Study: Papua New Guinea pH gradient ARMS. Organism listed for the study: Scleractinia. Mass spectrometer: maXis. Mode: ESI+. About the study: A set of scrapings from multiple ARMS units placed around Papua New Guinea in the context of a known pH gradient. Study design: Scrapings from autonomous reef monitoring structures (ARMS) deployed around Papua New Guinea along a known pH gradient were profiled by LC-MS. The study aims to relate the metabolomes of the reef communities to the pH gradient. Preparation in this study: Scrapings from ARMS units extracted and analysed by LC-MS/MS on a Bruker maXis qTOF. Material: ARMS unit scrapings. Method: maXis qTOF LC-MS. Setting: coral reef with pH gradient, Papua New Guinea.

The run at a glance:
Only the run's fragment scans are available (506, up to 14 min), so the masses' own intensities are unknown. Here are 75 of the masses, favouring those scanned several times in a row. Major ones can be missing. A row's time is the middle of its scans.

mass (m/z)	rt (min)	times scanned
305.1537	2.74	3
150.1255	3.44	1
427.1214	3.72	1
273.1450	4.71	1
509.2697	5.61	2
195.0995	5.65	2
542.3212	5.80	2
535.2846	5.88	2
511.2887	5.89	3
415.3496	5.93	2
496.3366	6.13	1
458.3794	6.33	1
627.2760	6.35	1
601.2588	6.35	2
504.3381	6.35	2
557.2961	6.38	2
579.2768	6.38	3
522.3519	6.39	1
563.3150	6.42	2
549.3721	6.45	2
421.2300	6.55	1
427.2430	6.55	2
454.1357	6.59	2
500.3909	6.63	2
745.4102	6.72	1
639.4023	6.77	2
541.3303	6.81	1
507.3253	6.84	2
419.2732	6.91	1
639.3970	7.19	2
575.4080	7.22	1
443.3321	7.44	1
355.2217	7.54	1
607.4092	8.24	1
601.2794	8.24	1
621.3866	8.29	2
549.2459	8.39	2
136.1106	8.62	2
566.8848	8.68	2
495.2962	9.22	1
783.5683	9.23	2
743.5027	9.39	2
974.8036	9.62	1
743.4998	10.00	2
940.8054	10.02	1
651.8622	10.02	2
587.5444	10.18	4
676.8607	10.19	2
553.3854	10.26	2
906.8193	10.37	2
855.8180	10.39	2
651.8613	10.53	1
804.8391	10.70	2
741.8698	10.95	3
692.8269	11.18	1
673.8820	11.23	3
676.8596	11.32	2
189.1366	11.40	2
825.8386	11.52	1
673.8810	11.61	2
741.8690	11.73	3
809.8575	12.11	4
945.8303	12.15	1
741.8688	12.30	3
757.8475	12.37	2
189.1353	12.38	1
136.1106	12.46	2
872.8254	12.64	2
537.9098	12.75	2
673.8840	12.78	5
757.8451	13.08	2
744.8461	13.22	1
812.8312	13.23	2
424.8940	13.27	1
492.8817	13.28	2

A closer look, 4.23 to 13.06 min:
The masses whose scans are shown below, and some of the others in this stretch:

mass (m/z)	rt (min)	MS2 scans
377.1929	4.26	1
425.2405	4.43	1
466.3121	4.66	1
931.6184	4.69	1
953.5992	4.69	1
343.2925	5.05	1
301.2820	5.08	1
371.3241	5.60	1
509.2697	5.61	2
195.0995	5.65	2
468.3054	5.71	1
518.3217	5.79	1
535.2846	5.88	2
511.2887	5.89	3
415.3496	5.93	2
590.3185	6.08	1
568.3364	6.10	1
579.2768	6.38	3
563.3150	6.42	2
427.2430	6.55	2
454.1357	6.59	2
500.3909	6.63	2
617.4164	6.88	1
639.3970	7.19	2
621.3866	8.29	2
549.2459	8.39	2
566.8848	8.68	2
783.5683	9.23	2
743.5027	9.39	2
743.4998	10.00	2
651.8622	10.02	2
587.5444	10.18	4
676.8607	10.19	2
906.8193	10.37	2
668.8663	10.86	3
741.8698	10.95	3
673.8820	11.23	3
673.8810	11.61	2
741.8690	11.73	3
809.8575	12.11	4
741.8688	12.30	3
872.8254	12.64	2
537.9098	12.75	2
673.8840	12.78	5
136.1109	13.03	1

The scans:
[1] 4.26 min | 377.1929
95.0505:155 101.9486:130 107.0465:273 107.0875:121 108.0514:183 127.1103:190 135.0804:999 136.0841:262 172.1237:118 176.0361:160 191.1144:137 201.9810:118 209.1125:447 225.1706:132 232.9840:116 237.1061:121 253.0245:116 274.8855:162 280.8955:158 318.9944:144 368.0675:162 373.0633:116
[M+H]+ of C21H28O6, probably Bisphenol A bis(2,3-dihydroxypropyl) ether, CC(C)(c1ccc(OCC(O)CO)cc1)c1ccc(OCC(O)CO)cc1. Some main peaks are unassigned, so the spectrum may be mixed.

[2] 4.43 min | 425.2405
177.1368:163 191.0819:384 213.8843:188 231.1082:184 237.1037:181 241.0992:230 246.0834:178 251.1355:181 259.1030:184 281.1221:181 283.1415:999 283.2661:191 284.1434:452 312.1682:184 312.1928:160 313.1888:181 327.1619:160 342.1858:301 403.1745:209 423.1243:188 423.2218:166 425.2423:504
Tentative composition C25H33N2O4+. This scan alone may not settle the call. Confidence 0.70.
Peak formulas, by exact mass:
- 425.2423 = C25H33N2O4+ (precursor)
- 342.1858 = C24H24NO+
- 313.1888 = C19H25N2O2+
- 312.1928 = C20H26NO2+
- 283.1415 = C17H19N2O2+
- 251.1355 = C13H19N2O3+
- 241.0992 = C14H13N2O2+
- 237.1037 = C15H13N2O+
- 191.0819 = C10H11N2O2+
- 177.1368 = C11H17N2+

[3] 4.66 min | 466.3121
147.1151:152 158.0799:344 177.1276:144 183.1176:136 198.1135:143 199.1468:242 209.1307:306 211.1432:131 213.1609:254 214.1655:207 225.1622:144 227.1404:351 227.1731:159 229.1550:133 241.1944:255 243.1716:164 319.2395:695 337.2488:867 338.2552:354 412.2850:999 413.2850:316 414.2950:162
[M+H]+ of C26H43NO6, probably glycocholic acid, CC(CCC(=O)NCC(=O)O)C1CCC2C3C(O)CC4CC(O)CCC4(C)C3CC(O)C12C. Confidence 0.77. Class: Steroids and steroid derivatives.
Possible structures for C26H43NO6 [M+H]+ (probability):
- 0.77 glycocholic acid, CC(CCC(=O)NCC(=O)O)C1CCC2C3C(O)CC4CC(O)CCC4(C)C3CC(O)C12C
- 0.08 CC(CCC(=O)NCC(=O)O)C1CCC2C3(O)CCC4CC(O)CCC4(C)C3CC(O)C12C
- 0.15 something else
Peak formulas, by exact mass:
- 413.2850 = C23H41O6+ loss of C3H3N
- 412.2850 = C26H38NO3+ loss of 3 H2O
- 337.2488 = C24H33O+
- 319.2395 = C24H31+
- 243.1716 = C17H23O+
- 241.1944 = C18H25+
- 227.1404 = C16H19O+
- 225.1622 = C17H21+
- 213.1609 = C16H21+
- 209.1307 = C16H17+
- 199.1468 = C15H19+
- 198.1135 = C10H16NO3+
- 183.1176 = C14H15+
- 177.1276 = C12H17O+
- 158.0799 = C7H12NO3+
- 147.1151 = C11H15+

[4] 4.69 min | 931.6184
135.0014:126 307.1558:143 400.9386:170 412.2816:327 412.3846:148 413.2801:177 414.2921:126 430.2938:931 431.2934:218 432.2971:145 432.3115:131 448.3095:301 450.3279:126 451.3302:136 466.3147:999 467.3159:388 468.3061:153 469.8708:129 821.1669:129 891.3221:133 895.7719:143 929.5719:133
Appears at about the same time as scan 3, and together they fit one molecule, C26H43NO6, as [M+H]+ there and [2M+H]+ here. The ion is then C52H87N2O12+.
Peak formulas, by exact mass:
- 468.3061 = C29H42NO4+
- 466.3147 = C26H44NO6+
- 432.3115 = C26H42NO4+
- 430.2938 = C26H40NO4+
- 412.2816 = C26H38NO3+
- 135.0014 = C2H3N2O5+

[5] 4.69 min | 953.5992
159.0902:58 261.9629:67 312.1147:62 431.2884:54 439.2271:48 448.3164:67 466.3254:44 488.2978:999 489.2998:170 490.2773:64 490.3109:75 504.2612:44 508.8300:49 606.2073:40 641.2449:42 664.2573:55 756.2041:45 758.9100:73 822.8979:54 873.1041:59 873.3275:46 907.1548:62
Comes out with scan 3, and together they fit one molecule, C26H43NO6, as [M+H]+ there and [2M+Na]+ here. So this ion is probably C52H86N2NaO12+.

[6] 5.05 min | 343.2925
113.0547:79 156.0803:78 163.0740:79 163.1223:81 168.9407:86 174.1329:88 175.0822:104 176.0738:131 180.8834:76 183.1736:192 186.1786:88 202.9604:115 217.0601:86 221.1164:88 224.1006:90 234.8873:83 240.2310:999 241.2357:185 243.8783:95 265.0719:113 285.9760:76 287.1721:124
Tentative composition C19H39N2O3+. Confidence 0.89.
Peak formulas, by exact mass:
- 240.2310 = C15H30NO+
- 183.1736 = C12H23O+
- 163.1223 = C10H15N2+
- 163.0740 = C10H11O2+

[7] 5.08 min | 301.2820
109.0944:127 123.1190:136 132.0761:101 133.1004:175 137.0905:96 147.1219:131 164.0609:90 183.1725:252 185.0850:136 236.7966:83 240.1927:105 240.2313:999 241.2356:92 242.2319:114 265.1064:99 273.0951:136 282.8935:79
Tentative composition C17H37N2O2+. This scan alone may not settle the call. Confidence 0.71.
Possible structures for C17H36N2O2 [M+H]+ (probability):
- 0.37 lauramidopropyl dimethylamine oxide, CCCCCCCCCCCC(=O)NCCC[N+](C)(C)[O-]
- 0.63 something else
Peak formulas, by exact mass:
- 240.2313 = C15H30NO+ loss of C2H7NO
- 183.1725 = C12H23O+
- 133.1004 = C10H13+

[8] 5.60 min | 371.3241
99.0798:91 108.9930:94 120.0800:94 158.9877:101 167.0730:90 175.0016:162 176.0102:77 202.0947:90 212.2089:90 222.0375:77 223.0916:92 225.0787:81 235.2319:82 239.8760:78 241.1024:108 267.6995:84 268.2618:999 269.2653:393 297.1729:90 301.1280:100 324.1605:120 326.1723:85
Tentative composition C21H43N2O3+. This scan alone may not settle the call. Confidence 0.78.
Peak formulas, by exact mass:
- 268.2618 = C17H34NO+
- 120.0800 = C8H10N+
- 99.0798 = C6H11O+

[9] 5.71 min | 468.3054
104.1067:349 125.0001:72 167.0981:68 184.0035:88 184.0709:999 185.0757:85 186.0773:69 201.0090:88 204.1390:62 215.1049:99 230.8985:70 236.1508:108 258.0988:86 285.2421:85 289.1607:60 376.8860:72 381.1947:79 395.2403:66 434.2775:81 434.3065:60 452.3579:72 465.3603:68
Tentative composition C22H47NO7P+. Confidence 0.85. Class: Glycerophospholipids.
Peak formulas, by exact mass:
- 285.2421 = C17H33O3+
- 204.1390 = C13H18NO+
- 184.0709 = C5H15NO4P+
- 125.0001 = C2H6O4P+
- 104.1067 = C5H14NO+

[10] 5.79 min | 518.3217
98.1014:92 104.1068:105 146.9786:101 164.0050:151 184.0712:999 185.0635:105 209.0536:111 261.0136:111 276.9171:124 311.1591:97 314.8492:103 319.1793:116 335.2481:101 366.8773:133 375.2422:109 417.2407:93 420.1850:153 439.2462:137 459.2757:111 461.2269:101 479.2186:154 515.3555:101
C26H49NO7P+; most likely C26H48NO7P as [M+H]+. No structure assigned. Confidence 0.75. Class: Glycerophospholipids. This scan alone may not settle the call.
Peak formulas, by exact mass:
- 417.2407 = C21H38O6P+
- 311.1591 = C13H28O6P+
- 261.0136 = C9H10O7P+
- 184.0712 = C5H15NO4P+
- 104.1068 = C5H14NO+

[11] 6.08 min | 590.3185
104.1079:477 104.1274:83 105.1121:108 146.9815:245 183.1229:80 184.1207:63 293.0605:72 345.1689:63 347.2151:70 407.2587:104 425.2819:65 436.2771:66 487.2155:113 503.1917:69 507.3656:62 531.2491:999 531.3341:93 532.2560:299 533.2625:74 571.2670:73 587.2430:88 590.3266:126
Tentatively the lipid LPC 22:6 (C30H50NO7P, [M+Na]+). Another ion of the same compound would help confirm this. Confidence 0.64.
Peak formulas, by exact mass:
- 590.3266 = C30H50NNaO7P+ (precursor)
- 533.2625 = C27H43NaO7P+ loss of C3H7N
- 531.2491 = C27H41NaO7P+ loss of C3H9N
- 487.2155 = C25H37NaO6P+
- 146.9815 = C2H5NaO4P+
- 104.1079 = C5H14NO+

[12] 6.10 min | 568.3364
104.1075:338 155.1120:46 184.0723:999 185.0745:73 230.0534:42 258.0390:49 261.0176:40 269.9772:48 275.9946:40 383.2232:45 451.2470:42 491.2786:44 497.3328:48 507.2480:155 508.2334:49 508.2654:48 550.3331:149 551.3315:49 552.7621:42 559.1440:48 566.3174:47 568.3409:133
Appears at about the same time as scan 11, and the two masses fit one molecule, C30H50NO7P, as [M+Na]+ there and [M+H]+ here. Likely the lipid LPC 22:6 (C30H50NO7P, [M+H]+). Confidence 0.74.
Peak formulas, by exact mass:
- 568.3409 = C30H51NO7P+ (precursor)
- 550.3331 = C30H49NO6P+ loss of H2O
- 184.0723 = C5H15NO4P+
- 104.1075 = C5H14NO+

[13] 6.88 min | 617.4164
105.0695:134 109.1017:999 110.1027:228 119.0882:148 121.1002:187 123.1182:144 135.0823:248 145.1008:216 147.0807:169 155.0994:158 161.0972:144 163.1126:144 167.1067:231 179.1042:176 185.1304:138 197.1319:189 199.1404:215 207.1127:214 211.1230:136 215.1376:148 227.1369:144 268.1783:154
Tentative composition C40H57O5+. Confidence 0.57.
Possible structures for C40H56O5 [M+H]+ (probability):
- 0.24 Fucoxanthinol, CC(C=C=C1C(C)(C)CC(O)CC1(C)O)=CC=CC(C)=CC=CC=C(C)C=CC=C(C)C(=O)CC12OC1(C)CC(O)CC2(C)C
- 0.11 Allenicmytiloxanthin, CC(C=C=C1C(C)(C)CC(O)CC1(C)O)=CC=CC(C)=CC=CC=C(C)C=CC=C(C)C(O)=CC(=O)C1(C)CC(O)CC1(C)C
- 0.06 CC(C=CC=C(C)C=CC1=C(C)C(O)C(O)CC1(C)C)=CC=CC=C(C)C=CC=C(C)C(O)=CC(=O)C1(C)CC(O)CC1(C)C
- 0.59 something else
Peak formulas, by exact mass:
- 197.1319 = C15H17+
- 185.1304 = C14H17+
- 179.1042 = C11H15O2+
- 167.1067 = C10H15O2+
- 163.1126 = C11H15O+
- 161.0972 = C11H13O+
- 147.0807 = C10H11O+
- 145.1008 = C11H13+
- 123.1182 = C9H15+
- 121.1002 = C9H13+
- 109.1017 = C8H13+
- 105.0695 = C8H9+

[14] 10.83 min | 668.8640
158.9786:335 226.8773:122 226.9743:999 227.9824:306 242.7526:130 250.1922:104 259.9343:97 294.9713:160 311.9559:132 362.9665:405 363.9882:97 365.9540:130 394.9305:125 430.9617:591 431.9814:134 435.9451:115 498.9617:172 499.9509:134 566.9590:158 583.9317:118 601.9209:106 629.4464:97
Tentative composition C25H17Br2Cl2N2O4S+.

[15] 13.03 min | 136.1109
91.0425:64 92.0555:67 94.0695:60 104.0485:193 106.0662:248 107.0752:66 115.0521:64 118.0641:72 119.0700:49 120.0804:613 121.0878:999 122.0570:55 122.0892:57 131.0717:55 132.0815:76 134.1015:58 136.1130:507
Tentative composition C9H14N+. This scan alone may not settle the call. Confidence 0.77.
Peak formulas, by exact mass:
- 136.1130 = C9H14N+ (precursor)
- 120.0804 = C8H10N+ loss of CH4
- 106.0662 = C7H8N+ loss of C2H6

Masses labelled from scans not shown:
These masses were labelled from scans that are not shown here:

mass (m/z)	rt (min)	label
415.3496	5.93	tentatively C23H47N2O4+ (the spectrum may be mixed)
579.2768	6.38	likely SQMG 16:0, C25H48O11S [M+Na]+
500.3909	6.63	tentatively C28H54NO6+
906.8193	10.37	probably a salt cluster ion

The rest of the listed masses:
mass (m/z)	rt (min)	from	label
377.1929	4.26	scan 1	likely Bisphenol A bis(2,3-dihydroxypropyl) ether, C21H28O6 [M+H]+ (the spectrum may be mixed), usually a lab contaminant
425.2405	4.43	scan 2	tentatively C25H33N2O4+
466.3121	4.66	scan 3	likely glycocholic acid, C26H43NO6 [M+H]+
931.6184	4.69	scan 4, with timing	probably [2M+H]+ of the molecule that gives 466.3121 (likely glycocholic acid)
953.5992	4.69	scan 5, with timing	probably [2M+Na]+ of the molecule that gives 466.3121 (likely glycocholic acid)
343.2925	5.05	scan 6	tentatively C19H39N2O3+
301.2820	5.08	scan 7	tentatively C17H37N2O2+
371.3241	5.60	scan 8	tentatively C21H43N2O3+
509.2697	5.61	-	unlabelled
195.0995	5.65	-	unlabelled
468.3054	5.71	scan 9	tentatively C22H47NO7P+
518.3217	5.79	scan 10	probably C26H48NO7P [M+H]+
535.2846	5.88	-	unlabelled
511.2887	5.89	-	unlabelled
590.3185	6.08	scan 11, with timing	probably [M+Na]+ of the molecule that gives 568.3364 (likely LPC 22:6)
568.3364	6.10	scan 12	likely LPC 22:6, C30H50NO7P [M+H]+
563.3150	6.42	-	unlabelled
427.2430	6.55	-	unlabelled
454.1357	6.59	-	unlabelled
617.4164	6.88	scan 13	tentatively C40H57O5+
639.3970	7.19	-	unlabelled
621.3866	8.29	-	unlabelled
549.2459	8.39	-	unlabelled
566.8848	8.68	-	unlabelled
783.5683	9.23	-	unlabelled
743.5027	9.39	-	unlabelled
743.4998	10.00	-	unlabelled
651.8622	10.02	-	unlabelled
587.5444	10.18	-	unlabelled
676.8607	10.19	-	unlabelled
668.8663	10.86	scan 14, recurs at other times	tentatively C25H17Br2Cl2N2O4S+ (perhaps background, or a peak's tail)
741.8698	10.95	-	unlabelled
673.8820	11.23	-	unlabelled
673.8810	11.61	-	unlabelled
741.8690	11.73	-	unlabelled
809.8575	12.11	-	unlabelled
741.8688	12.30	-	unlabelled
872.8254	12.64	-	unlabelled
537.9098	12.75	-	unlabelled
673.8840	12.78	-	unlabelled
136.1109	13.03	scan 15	tentatively C9H14N+

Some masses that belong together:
- At 4.66 min, 3 masses probably come from one molecule, likely glycocholic acid (C26H43NO6): 466.3121 [M+H]+, 931.6184 [2M+H]+ and 953.5992 [2M+Na]+.
- At 6.10 min, 2 masses probably come from one molecule, likely LPC 22:6 (C30H50NO7P): 568.3364 [M+H]+ and 590.3185 [M+Na]+.